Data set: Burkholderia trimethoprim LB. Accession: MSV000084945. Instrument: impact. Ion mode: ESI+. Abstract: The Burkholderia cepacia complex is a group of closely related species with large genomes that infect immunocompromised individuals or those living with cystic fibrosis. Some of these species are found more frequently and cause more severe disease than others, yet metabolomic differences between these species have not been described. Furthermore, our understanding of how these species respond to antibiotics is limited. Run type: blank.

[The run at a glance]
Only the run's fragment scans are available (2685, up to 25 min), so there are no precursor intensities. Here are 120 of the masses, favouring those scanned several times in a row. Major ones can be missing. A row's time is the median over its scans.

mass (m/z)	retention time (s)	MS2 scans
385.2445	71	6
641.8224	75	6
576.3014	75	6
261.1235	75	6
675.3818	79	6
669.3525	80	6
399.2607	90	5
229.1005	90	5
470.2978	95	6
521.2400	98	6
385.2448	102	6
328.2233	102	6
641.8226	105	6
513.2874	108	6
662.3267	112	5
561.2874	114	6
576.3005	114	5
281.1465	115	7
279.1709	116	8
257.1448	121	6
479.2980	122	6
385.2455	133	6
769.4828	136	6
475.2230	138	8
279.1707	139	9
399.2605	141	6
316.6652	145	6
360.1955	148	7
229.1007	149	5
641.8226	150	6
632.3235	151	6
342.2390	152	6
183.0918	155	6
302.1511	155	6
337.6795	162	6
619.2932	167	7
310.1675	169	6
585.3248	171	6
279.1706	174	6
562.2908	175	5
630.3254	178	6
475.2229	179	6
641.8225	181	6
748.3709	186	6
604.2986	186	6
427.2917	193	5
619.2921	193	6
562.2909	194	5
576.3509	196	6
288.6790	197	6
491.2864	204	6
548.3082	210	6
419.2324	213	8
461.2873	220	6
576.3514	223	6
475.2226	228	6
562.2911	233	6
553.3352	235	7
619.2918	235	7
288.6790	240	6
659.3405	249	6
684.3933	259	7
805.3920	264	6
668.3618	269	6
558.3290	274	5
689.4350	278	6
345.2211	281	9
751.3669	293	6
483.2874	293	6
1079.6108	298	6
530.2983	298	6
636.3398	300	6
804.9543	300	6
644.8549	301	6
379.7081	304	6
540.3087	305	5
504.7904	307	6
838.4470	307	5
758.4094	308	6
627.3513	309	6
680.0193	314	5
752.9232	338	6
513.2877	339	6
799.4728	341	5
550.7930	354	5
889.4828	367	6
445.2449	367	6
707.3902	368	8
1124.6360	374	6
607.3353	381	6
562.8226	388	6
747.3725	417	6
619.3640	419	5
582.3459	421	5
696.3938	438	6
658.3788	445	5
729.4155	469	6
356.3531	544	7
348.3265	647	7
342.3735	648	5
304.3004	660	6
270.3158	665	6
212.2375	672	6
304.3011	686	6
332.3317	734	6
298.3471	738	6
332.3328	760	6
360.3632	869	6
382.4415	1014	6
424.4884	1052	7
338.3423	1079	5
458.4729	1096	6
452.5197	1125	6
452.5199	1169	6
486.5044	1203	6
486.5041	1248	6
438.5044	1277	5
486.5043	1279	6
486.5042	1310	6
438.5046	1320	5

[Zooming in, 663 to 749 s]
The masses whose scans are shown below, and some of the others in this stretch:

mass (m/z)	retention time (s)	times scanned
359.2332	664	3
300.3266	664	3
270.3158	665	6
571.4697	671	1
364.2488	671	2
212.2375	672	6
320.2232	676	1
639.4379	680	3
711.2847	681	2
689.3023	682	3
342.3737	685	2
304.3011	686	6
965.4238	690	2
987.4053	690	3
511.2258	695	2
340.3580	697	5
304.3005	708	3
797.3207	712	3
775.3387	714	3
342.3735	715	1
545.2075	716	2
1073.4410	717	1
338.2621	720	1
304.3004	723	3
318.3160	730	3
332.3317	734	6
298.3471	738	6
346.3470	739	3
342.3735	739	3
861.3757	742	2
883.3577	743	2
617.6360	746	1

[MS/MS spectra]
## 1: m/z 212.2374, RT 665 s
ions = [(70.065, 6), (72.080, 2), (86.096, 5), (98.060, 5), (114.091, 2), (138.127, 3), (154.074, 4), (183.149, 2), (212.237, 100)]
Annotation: Composition C14H30N+; not identified further.

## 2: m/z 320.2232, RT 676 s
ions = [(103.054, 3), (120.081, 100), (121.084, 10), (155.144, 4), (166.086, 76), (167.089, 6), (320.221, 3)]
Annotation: Likely Phe-C10:0, CCCCCCCCCC(=O)NC(Cc1ccccc1)C(=O)O (C19H29NO3, [M+H]+). Class: Carboxylic acids and derivatives.
Peak assignments: m/z 166.086 C9H12NO2+ (piece *NC(Cc1ccccc1)C(=O)O) | m/z 320.221 C19H30NO3+ precursor
Structure candidates for C19H29NO3 [M+H]+, most likely first: 78% Phe-C10:0, CCCCCCCCCC(=O)NC(Cc1ccccc1)C(=O)O | 22% not listed

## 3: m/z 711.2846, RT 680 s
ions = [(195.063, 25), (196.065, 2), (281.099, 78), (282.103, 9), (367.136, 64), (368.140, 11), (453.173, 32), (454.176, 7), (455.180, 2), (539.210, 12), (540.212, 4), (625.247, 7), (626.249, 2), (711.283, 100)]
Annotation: Composition C32H48NaO16+; not identified further.
Peak assignments: m/z 195.063 C8H12NaO4+ | m/z 281.099 C12H18NaO6+ | m/z 367.136 C16H24NaO8+ | m/z 453.173 C20H30NaO10+ | m/z 711.283 C32H48NaO16+ precursor

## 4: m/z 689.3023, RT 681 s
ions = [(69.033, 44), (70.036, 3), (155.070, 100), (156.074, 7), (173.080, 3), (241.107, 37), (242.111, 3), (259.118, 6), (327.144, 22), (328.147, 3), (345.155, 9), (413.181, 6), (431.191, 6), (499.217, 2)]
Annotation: [M+H]+ of C32H48O16; best candidate, uncertain: CC1CC(=O)OC(C)CC(=O)OC(C)CC(=O)OC(C)CC(=O)OC(C)CC(=O)OC(C)CC(=O)OC(C)CC(=O)OC(C)CC(=O)O1.
Peak assignments: m/z 69.033 C4H5O+ | m/z 155.070 C8H11O3+ | m/z 241.107 C12H17O5+ | m/z 259.118 C12H19O6+ | m/z 327.144 C16H23O7+ | m/z 345.155 C16H25O8+ | m/z 413.181 C20H29O9+ | m/z 431.191 C20H31O10+
Structure candidates for C32H48O16 [M+H]+, most likely first: 64% CC1CC(=O)OC(C)CC(=O)OC(C)CC(=O)OC(C)CC(=O)OC(C)CC(=O)OC(C)CC(=O)OC(C)CC(=O)OC(C)CC(=O)O1 | 36% not listed

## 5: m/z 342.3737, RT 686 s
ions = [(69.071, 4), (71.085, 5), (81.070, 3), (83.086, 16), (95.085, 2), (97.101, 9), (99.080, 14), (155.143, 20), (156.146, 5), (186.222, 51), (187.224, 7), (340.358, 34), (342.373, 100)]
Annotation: Likely formula C22H48NO ([M]+, ion C22H48NO+).
Peak assignments: m/z 69.071 C5H9+ | m/z 71.085 C5H11+ | m/z 81.070 C6H9+ | m/z 83.086 C6H11+ | m/z 95.085 C7H11+ | m/z 97.101 C7H13+ | m/z 99.080 C6H11O+ | m/z 155.143 C10H19O+ | m/z 186.222 C12H28N+ (C10H20O lost) | m/z 342.373 C22H48NO+ precursor
Structure candidates for C22H48NO [M]+, most likely first: 20% CCCCCCCCCC[N+](C)(C)CCCCCCCCCCO (in silico) | 80% not listed

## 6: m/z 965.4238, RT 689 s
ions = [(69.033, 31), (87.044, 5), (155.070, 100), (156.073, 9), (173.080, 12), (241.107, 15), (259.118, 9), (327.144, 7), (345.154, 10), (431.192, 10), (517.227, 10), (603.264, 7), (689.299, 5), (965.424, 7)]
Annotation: Likely formula C44H68O23 ([M+H]+, ion C44H69O23+).
Peak assignments: m/z 69.033 C4H5O+ | m/z 87.044 C4H7O2+ | m/z 155.070 C8H11O3+ | m/z 173.080 C8H13O4+ | m/z 241.107 C12H17O5+ | m/z 259.118 C12H19O6+ | m/z 327.144 C16H23O7+ | m/z 345.154 C16H25O8+ | m/z 431.192 C20H31O10+ | m/z 517.227 C24H37O12+ | m/z 603.264 C28H43O14+ | m/z 689.299 C32H49O16+ | m/z 965.424 C44H69O23+ precursor
Structure candidates for C44H68O23 [M+H]+, most likely first: 16% CC(O)CC(=O)OC(C)CC(=O)OC(C)CC(=O)OC(C)CC(=O)OC(C)CC(=O)OC(C)CC(=O)OC(C)CC(=O)OC(C)CC(=O)OC(C)CC(=O)OC(C)CC(=O)OC(C)CC(=O)O (in silico) | 84% not listed

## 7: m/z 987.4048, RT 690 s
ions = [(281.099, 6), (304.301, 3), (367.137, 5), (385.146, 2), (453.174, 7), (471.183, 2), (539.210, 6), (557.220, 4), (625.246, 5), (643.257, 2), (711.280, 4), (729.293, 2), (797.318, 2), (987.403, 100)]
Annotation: Comes out with scan 6, and together they fit one molecule, C44H68O23, as [M+H]+ there and [M+Na]+ here. The ion is then C44H68NaO23+.
Peak assignments: m/z 281.099 C12H18NaO6+ | m/z 367.137 C16H24NaO8+ | m/z 385.146 C16H26NaO9+ | m/z 471.183 C20H32NaO11+ | m/z 711.280 C32H48NaO16+ | m/z 797.318 C36H54NaO18+ (C8H14O5 lost) | m/z 987.403 C44H68NaO23+ precursor
Structure candidates for C44H68O23 [M+Na]+, most likely first: 20% CC(O)CC(=O)OC(C)CC(=O)OC(C)CC(=O)OC(C)CC(=O)OC(C)CC(=O)OC(C)CC(=O)OC(C)CC(=O)OC(C)CC(=O)OC(C)CC(=O)OC(C)CC(=O)OC(C)CC(=O)O (in silico) | 80% not listed

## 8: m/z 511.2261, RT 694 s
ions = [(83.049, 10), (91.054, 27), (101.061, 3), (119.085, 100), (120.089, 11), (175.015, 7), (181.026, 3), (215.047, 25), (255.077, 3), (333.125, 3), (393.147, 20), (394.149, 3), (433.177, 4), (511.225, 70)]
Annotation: Best ion formula, uncertain: C29H36O6P+.
Peak assignments: m/z 83.049 C5H7O+ | m/z 91.054 C7H7+ | m/z 119.085 C9H11+ | m/z 175.015 C6H8O4P+ | m/z 215.047 C9H12O4P+ | m/z 433.177 C23H30O6P+ (C6H6 lost) | m/z 511.225 C29H36O6P+ precursor
Structure candidates for C29H35O6P [M+H]+, most likely first: 10% CC(C)(c1ccccc1)c1ccc(OP2(=O)OCC(CO)(CO)CO2)c(C(C)(C)c2ccccc2)c1 (in silico) | 90% not listed

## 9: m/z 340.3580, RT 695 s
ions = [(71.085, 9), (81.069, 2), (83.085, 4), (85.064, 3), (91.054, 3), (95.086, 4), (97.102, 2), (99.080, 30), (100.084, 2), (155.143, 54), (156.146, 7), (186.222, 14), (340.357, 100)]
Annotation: Composition C22H46NO+; not identified further.
Peak assignments: m/z 71.085 C5H11+ | m/z 83.085 C6H11+ | m/z 85.064 C5H9O+ | m/z 95.086 C7H11+ | m/z 99.080 C6H11O+ | m/z 155.143 C10H19O+ (C12H27N lost) | m/z 186.222 C12H28N+ (C10H18O lost) | m/z 340.357 C22H46NO+ precursor

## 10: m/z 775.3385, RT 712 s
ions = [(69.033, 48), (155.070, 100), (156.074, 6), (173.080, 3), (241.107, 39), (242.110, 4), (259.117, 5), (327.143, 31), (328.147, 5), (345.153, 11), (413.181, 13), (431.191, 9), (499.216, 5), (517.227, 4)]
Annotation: Likely formula C36H54O18 ([M+H]+, ion C36H55O18+). Another ion of the same compound would help confirm this.
Peak assignments: m/z 69.033 C4H5O+ | m/z 155.070 C8H11O3+ | m/z 241.107 C12H17O5+ | m/z 259.117 C12H19O6+ | m/z 327.143 C16H23O7+ | m/z 345.153 C16H25O8+ | m/z 413.181 C20H29O9+ | m/z 431.191 C20H31O10+ | m/z 499.216 C24H35O11+ | m/z 517.227 C24H37O12+

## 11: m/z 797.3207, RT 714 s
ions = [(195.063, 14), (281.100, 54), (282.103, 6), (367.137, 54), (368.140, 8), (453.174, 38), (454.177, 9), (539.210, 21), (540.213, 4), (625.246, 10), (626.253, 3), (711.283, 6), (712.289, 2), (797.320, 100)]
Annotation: Elutes with scan 10, and the two masses fit one molecule, C36H54O18, as [M+H]+ there and [M+Na]+ here. The ion is then C36H54NaO18+.
Peak assignments: m/z 195.063 C8H12NaO4+ | m/z 281.100 C12H18NaO6+ | m/z 367.137 C16H24NaO8+ | m/z 625.246 C28H42NaO14+ (C8H12O4 lost) | m/z 797.320 C36H54NaO18+ precursor
Structure candidates for C36H54O18 [M+Na]+, most likely first: 18% CC1CC(=O)OC(C)CC(=O)OC(C)CC(=O)OC(C)CC(=O)OC(C)CC(=O)OC(C)CC(=O)OC(C)CC(=O)OC(C)CC(=O)OC(C)CC(=O)O1 (in silico) | 82% not listed

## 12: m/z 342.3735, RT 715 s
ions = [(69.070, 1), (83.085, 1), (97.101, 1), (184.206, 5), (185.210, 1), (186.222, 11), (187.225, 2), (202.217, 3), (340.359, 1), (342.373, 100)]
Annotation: Likely formula C22H48NO ([M]+, ion C22H48NO+).
Peak assignments: m/z 69.070 C5H9+ | m/z 83.085 C6H11+ | m/z 97.101 C7H13+ | m/z 184.206 C12H26N+ (C10H22O lost) | m/z 186.222 C12H28N+ (C10H20O lost) | m/z 202.217 C12H28NO+ (C10H20 lost) | m/z 342.373 C22H48NO+ precursor
Structure candidates for C22H48NO [M]+, most likely first: 21% CCCCCCCCCC[N+](C)(C)CCCCCCCCCCO (in silico) | 79% not listed

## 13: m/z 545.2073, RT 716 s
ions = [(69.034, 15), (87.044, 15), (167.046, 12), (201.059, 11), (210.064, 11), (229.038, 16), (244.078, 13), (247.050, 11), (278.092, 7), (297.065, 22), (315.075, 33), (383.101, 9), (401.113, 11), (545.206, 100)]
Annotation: Fragments with one fitting formula: 87.044 C4H7O2+, 69.034 C4H5O+. No formula scored well. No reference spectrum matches.

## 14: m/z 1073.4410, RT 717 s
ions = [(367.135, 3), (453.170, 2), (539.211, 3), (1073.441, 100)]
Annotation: Likely formula C48H74O25 ([M+Na]+, ion C48H74NaO25+). This scan alone may not settle the call.
Peak assignments: m/z 367.135 C16H24NaO8+ | m/z 453.170 C29H25O5+ | m/z 1073.441 C48H74NaO25+ precursor
Structure candidates for C48H74O25 [M+Na]+, most likely first: 11% CC(O)CC(=O)OC(C)CC(=O)OC(C)CC(=O)OC(C)CC(=O)OC(C)CC(=O)OC(C)CC(=O)OC(C)CC(=O)OC(C)CC(=O)OC(C)CC(=O)OC(C)CC(=O)OC(C)CC(=O)OC(C)CC(=O)O (in silico) | 89% not listed

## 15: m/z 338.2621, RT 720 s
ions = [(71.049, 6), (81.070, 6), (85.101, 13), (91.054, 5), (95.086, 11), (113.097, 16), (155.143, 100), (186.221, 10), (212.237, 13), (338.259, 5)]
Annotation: Fragments with one fitting formula: 113.097 C7H13O+, 95.086 C7H11+, 91.054 C7H7+, 85.101 C6H13+, 81.070 C6H9+, 71.049 C4H7O+. No formula scored well. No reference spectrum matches.

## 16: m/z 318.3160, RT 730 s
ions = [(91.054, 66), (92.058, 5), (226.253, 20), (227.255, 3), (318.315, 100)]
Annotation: Composition C22H40N+; not identified further.
Peak assignments: m/z 91.054 C7H7+ | m/z 226.253 C15H32N+ (C7H8 lost) | m/z 318.315 C22H40N+ precursor

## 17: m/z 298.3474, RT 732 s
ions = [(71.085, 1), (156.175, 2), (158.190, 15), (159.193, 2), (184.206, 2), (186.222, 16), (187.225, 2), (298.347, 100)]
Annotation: Composition C20H44N+; not identified further.
Peak assignments: m/z 71.085 C5H11+ | m/z 156.175 C10H22N+ (C10H22 lost) | m/z 158.190 C10H24N+ (C10H20 lost) | m/z 184.206 C12H26N+ (C8H18 lost) | m/z 186.222 C12H28N+ (C8H16 lost) | m/z 298.347 C20H44N+ precursor

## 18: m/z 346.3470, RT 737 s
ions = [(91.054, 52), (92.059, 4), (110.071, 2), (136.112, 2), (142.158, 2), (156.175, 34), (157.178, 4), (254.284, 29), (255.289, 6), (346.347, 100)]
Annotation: Composition C24H44N+; not identified further. Class: Benzene and substituted derivatives.
Peak assignments: m/z 91.054 C7H7+ | m/z 136.112 C9H14N+ | m/z 142.158 C9H20N+ | m/z 156.175 C10H22N+ (C14H22 lost) | m/z 254.284 C17H36N+ (C7H8 lost) | m/z 346.347 C24H44N+ precursor

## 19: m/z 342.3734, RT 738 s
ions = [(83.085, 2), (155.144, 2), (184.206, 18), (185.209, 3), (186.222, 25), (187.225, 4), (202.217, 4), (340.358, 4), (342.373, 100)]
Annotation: Composition C22H48NO+; not identified further. This scan alone may not settle the call.
Peak assignments: m/z 83.085 C6H11+ | m/z 155.144 C10H19O+ | m/z 184.206 C12H26N+ (C10H22O lost) | m/z 186.222 C12H28N+ (C10H20O lost) | m/z 202.217 C12H28NO+ (C10H20 lost) | m/z 342.373 C22H48NO+ precursor

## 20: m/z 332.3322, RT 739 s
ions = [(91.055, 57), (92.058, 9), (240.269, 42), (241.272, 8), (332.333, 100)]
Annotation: Benzyl-dimethyl-tetradecylammonium, CCCCCCCCCCCCCC[N+](C)(C)Cc1ccccc1 or a close isomer (C23H42N, [M]+).
Peak assignments: m/z 91.055 C7H7+ | m/z 240.269 C16H34N+ (C7H8 lost) | m/z 332.333 C23H42N+ precursor

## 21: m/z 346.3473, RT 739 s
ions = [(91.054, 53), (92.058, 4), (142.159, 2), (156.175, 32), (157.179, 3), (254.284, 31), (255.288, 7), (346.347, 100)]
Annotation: Composition C24H44N+; not identified further. Class: Benzene and substituted derivatives.
Peak assignments: m/z 91.054 C7H7+ | m/z 142.159 C9H20N+ | m/z 156.175 C10H22N+ (C14H22 lost) | m/z 254.284 C17H36N+ (C7H8 lost) | m/z 346.347 C24H44N+ precursor

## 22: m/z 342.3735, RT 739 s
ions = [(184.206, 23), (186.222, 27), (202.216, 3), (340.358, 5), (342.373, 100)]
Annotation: Likely formula C22H48NO ([M]+, ion C22H48NO+).
Peak assignments: m/z 184.206 C12H26N+ (C10H22O lost) | m/z 186.222 C12H28N+ (C10H20O lost) | m/z 202.216 C12H28NO+ (C10H20 lost) | m/z 342.373 C22H48NO+ precursor
Structure candidates for C22H48NO [M]+, most likely first: 22% CCCCCCCCCC[N+](C)(C)CCCCCCCCCCO (in silico) | 78% not listed

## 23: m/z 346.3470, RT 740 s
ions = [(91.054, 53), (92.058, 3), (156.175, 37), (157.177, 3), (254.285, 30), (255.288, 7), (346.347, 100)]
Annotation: Composition C24H44N+; not identified further.
Peak assignments: m/z 91.054 C7H7+ | m/z 156.175 C10H22N+ (C14H22 lost) | m/z 254.285 C17H36N+ (C7H8 lost) | m/z 346.347 C24H44N+ precursor
Structure candidates, most likely first: 29% benzyl-dimethyl-pentadecylazanium, CCCCCCCCCCCCCCC[N+](C)(C)Cc1ccccc1 as [M]+ | 10% N-benzylheptadecan-1-amine, CCCCCCCCCCCCCCCCCNCc1ccccc1 as [M+H]+ | 3% N-benzyl-N-methylhexadecan-1-amine, CCCCCCCCCCCCCCCCN(C)Cc1ccccc1 as [M+H]+ | 58% not listed

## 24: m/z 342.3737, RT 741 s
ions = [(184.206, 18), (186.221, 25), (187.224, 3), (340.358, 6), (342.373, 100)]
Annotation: Composition C22H48NO+; not identified further.
Peak assignments: m/z 184.206 C12H26N+ (C10H22O lost) | m/z 186.221 C12H28N+ (C10H20O lost) | m/z 342.373 C22H48NO+ precursor
Structure candidates for C22H48NO [M]+, most likely first: 27% decyl-dimethyl-(nonoxymethyl)azanium, CCCCCCCCCC[N+](C)(C)COCCCCCCCCC | 3% decyl-(2-hydroxydecyl)-dimethylazanium, CCCCCCCCCC[N+](C)(C)CC(O)CCCCCCCC | 70% not listed

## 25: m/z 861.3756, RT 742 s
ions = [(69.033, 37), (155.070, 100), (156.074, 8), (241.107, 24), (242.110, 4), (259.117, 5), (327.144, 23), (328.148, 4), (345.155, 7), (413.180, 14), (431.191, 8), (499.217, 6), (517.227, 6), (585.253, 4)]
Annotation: Best ion formula, uncertain: C40H61O20+.
Peak assignments: m/z 69.033 C4H5O+ | m/z 155.070 C8H11O3+ | m/z 241.107 C12H17O5+ | m/z 259.117 C12H19O6+ | m/z 327.144 C16H23O7+ | m/z 345.155 C16H25O8+ | m/z 413.180 C20H29O9+ | m/z 431.191 C20H31O10+ | m/z 499.217 C24H35O11+ | m/z 517.227 C24H37O12+ | m/z 585.253 C28H41O13+
Structure candidates, most likely first: 10% CC(O)CC(=O)OC(C)CC(=O)OC(C)CC(=O)OC(C)CC(=O)OC(C)CC(=O)OC(C)CC(=O)OC(C)CC(=O)OC(C)CC(=O)OC(C)CC(=O)OC(C)CC(=O)O as [M+H-H2O]+ | 9% CC1CC(=O)OC(C)CC(=O)OC(C)CC(=O)OC(C)CC(=O)OC(C)CC(=O)OC(C)CC(=O)OC(C)CC(=O)OC(C)CC(=O)OC(C)CC(=O)OC(C)CC(=O)O1 as [M+H]+ (in silico) | 81% not listed

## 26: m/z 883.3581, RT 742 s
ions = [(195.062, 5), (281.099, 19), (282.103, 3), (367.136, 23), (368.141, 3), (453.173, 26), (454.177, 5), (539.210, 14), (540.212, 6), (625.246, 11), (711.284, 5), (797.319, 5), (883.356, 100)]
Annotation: Best ion formula, uncertain: C40H60NaO20+. Class: Carboxylic acids and derivatives.
Peak assignments: m/z 195.062 C8H12NaO4+ | m/z 281.099 C12H18NaO6+ | m/z 367.136 C16H24NaO8+ | m/z 453.173 C20H30NaO10+ | m/z 883.356 C40H60NaO20+ precursor

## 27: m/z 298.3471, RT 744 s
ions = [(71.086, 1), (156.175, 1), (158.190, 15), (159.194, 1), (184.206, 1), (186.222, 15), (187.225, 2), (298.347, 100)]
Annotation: Composition C20H44N+; not identified further.
Peak assignments: m/z 71.086 C5H11+ | m/z 156.175 C10H22N+ (C10H22 lost) | m/z 158.190 C10H24N+ (C10H20 lost) | m/z 184.206 C12H26N+ (C8H18 lost) | m/z 186.222 C12H28N+ (C8H16 lost) | m/z 298.347 C20H44N+ precursor

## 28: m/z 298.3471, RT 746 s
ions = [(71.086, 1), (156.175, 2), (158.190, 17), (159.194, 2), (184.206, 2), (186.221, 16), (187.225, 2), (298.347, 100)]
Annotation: Composition C20H44N+; not identified further.
Peak assignments: m/z 71.086 C5H11+ | m/z 156.175 C10H22N+ (C10H22 lost) | m/z 158.190 C10H24N+ (C10H20 lost) | m/z 184.206 C12H26N+ (C8H18 lost) | m/z 186.221 C12H28N+ (C8H16 lost) | m/z 298.347 C20H44N+ precursor

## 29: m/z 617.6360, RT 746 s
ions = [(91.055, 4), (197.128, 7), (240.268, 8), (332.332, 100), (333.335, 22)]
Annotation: Formula candidates: C41H81N2O+ 0.38. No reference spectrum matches.

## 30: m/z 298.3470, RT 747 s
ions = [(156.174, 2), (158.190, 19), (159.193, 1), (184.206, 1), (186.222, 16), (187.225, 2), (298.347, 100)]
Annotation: Composition C20H44N+; not identified further.
Peak assignments: m/z 156.174 C10H22N+ (C10H22 lost) | m/z 158.190 C10H24N+ (C10H20 lost) | m/z 184.206 C12H26N+ (C8H18 lost) | m/z 186.222 C12H28N+ (C8H16 lost) | m/z 298.347 C20H44N+ precursor

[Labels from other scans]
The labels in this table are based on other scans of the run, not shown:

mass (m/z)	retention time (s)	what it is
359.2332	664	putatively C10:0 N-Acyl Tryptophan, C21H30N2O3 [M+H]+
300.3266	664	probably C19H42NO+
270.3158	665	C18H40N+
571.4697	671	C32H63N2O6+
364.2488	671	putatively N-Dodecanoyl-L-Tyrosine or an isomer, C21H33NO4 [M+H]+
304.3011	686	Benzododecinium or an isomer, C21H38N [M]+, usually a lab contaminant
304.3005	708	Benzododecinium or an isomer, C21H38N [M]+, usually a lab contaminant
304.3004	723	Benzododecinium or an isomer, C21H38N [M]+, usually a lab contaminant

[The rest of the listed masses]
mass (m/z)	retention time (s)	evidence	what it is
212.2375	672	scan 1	probably C14H30N+
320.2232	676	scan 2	likely Phe-C10:0, C19H29NO3 [M+H]+
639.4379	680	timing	probably [2M+H]+ of the molecule that gives 320.2232 (likely Phe-C10:0)
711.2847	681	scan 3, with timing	probably [M+Na]+ of the molecule that gives 689.3023 (C32H48O16), usually a lab contaminant
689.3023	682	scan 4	tentatively CC1CC(=O)OC(C)CC(=O)OC(C)CC(=O)OC(C)CC(=O)OC(C)CC(=O)OC(C)CC(=O)OC(C)CC(=O)OC(C)CC(=O)O1, C32H48O16 [M+H]+, usually a lab contaminant
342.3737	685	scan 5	probably C22H48NO [M]+
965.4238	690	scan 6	probably C44H68O23 [M+H]+
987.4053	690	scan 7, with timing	probably [M+Na]+ of the molecule that gives 965.4238 (C44H68O23)
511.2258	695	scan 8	tentatively C29H36O6P+
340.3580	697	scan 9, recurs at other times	C22H46NO+ (perhaps background, or a peak's tail)
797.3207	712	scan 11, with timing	probably [M+Na]+ of the molecule that gives 775.3387 (C36H54O18)
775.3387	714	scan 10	probably C36H54O18 [M+H]+
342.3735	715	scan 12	probably C22H48NO [M]+
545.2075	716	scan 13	no label
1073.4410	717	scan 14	probably C48H74O25 [M+Na]+
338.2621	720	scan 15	no label
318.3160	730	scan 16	C22H40N+
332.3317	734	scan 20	Benzyl-dimethyl-tetradecylammonium or an isomer, C23H42N [M]+, usually a lab contaminant
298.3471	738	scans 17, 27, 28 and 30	C20H44N+
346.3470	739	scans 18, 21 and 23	C24H44N+
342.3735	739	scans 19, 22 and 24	probably C22H48NO [M]+
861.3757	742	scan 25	tentatively C40H61O20+
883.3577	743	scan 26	tentatively C40H60NaO20+
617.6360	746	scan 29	no label

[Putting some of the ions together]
- At 676 s, 2 masses probably come from one molecule, likely Phe-C10:0 (C19H29NO3): 320.2232 [M+H]+ and 639.4379 [2M+H]+.
- At 682 s, 2 masses probably come from one molecule, tentatively CC1CC(=O)OC(C)CC(=O)OC(C)CC(=O)OC(C)CC(=O)OC(C)CC(=O)OC(C)CC(=O)OC(C)CC(=O)OC(C)CC(=O)O1 (C32H48O16), usually a lab contaminant: 689.3023 [M+H]+ and 711.2847 [M+Na]+.
- At 690 s, 2 masses probably come from one molecule, C44H68O23: 965.4238 [M+H]+ and 987.4053 [M+Na]+.
- At 714 s, 2 masses probably come from one molecule, C36H54O18: 775.3387 [M+H]+ and 797.3207 [M+Na]+.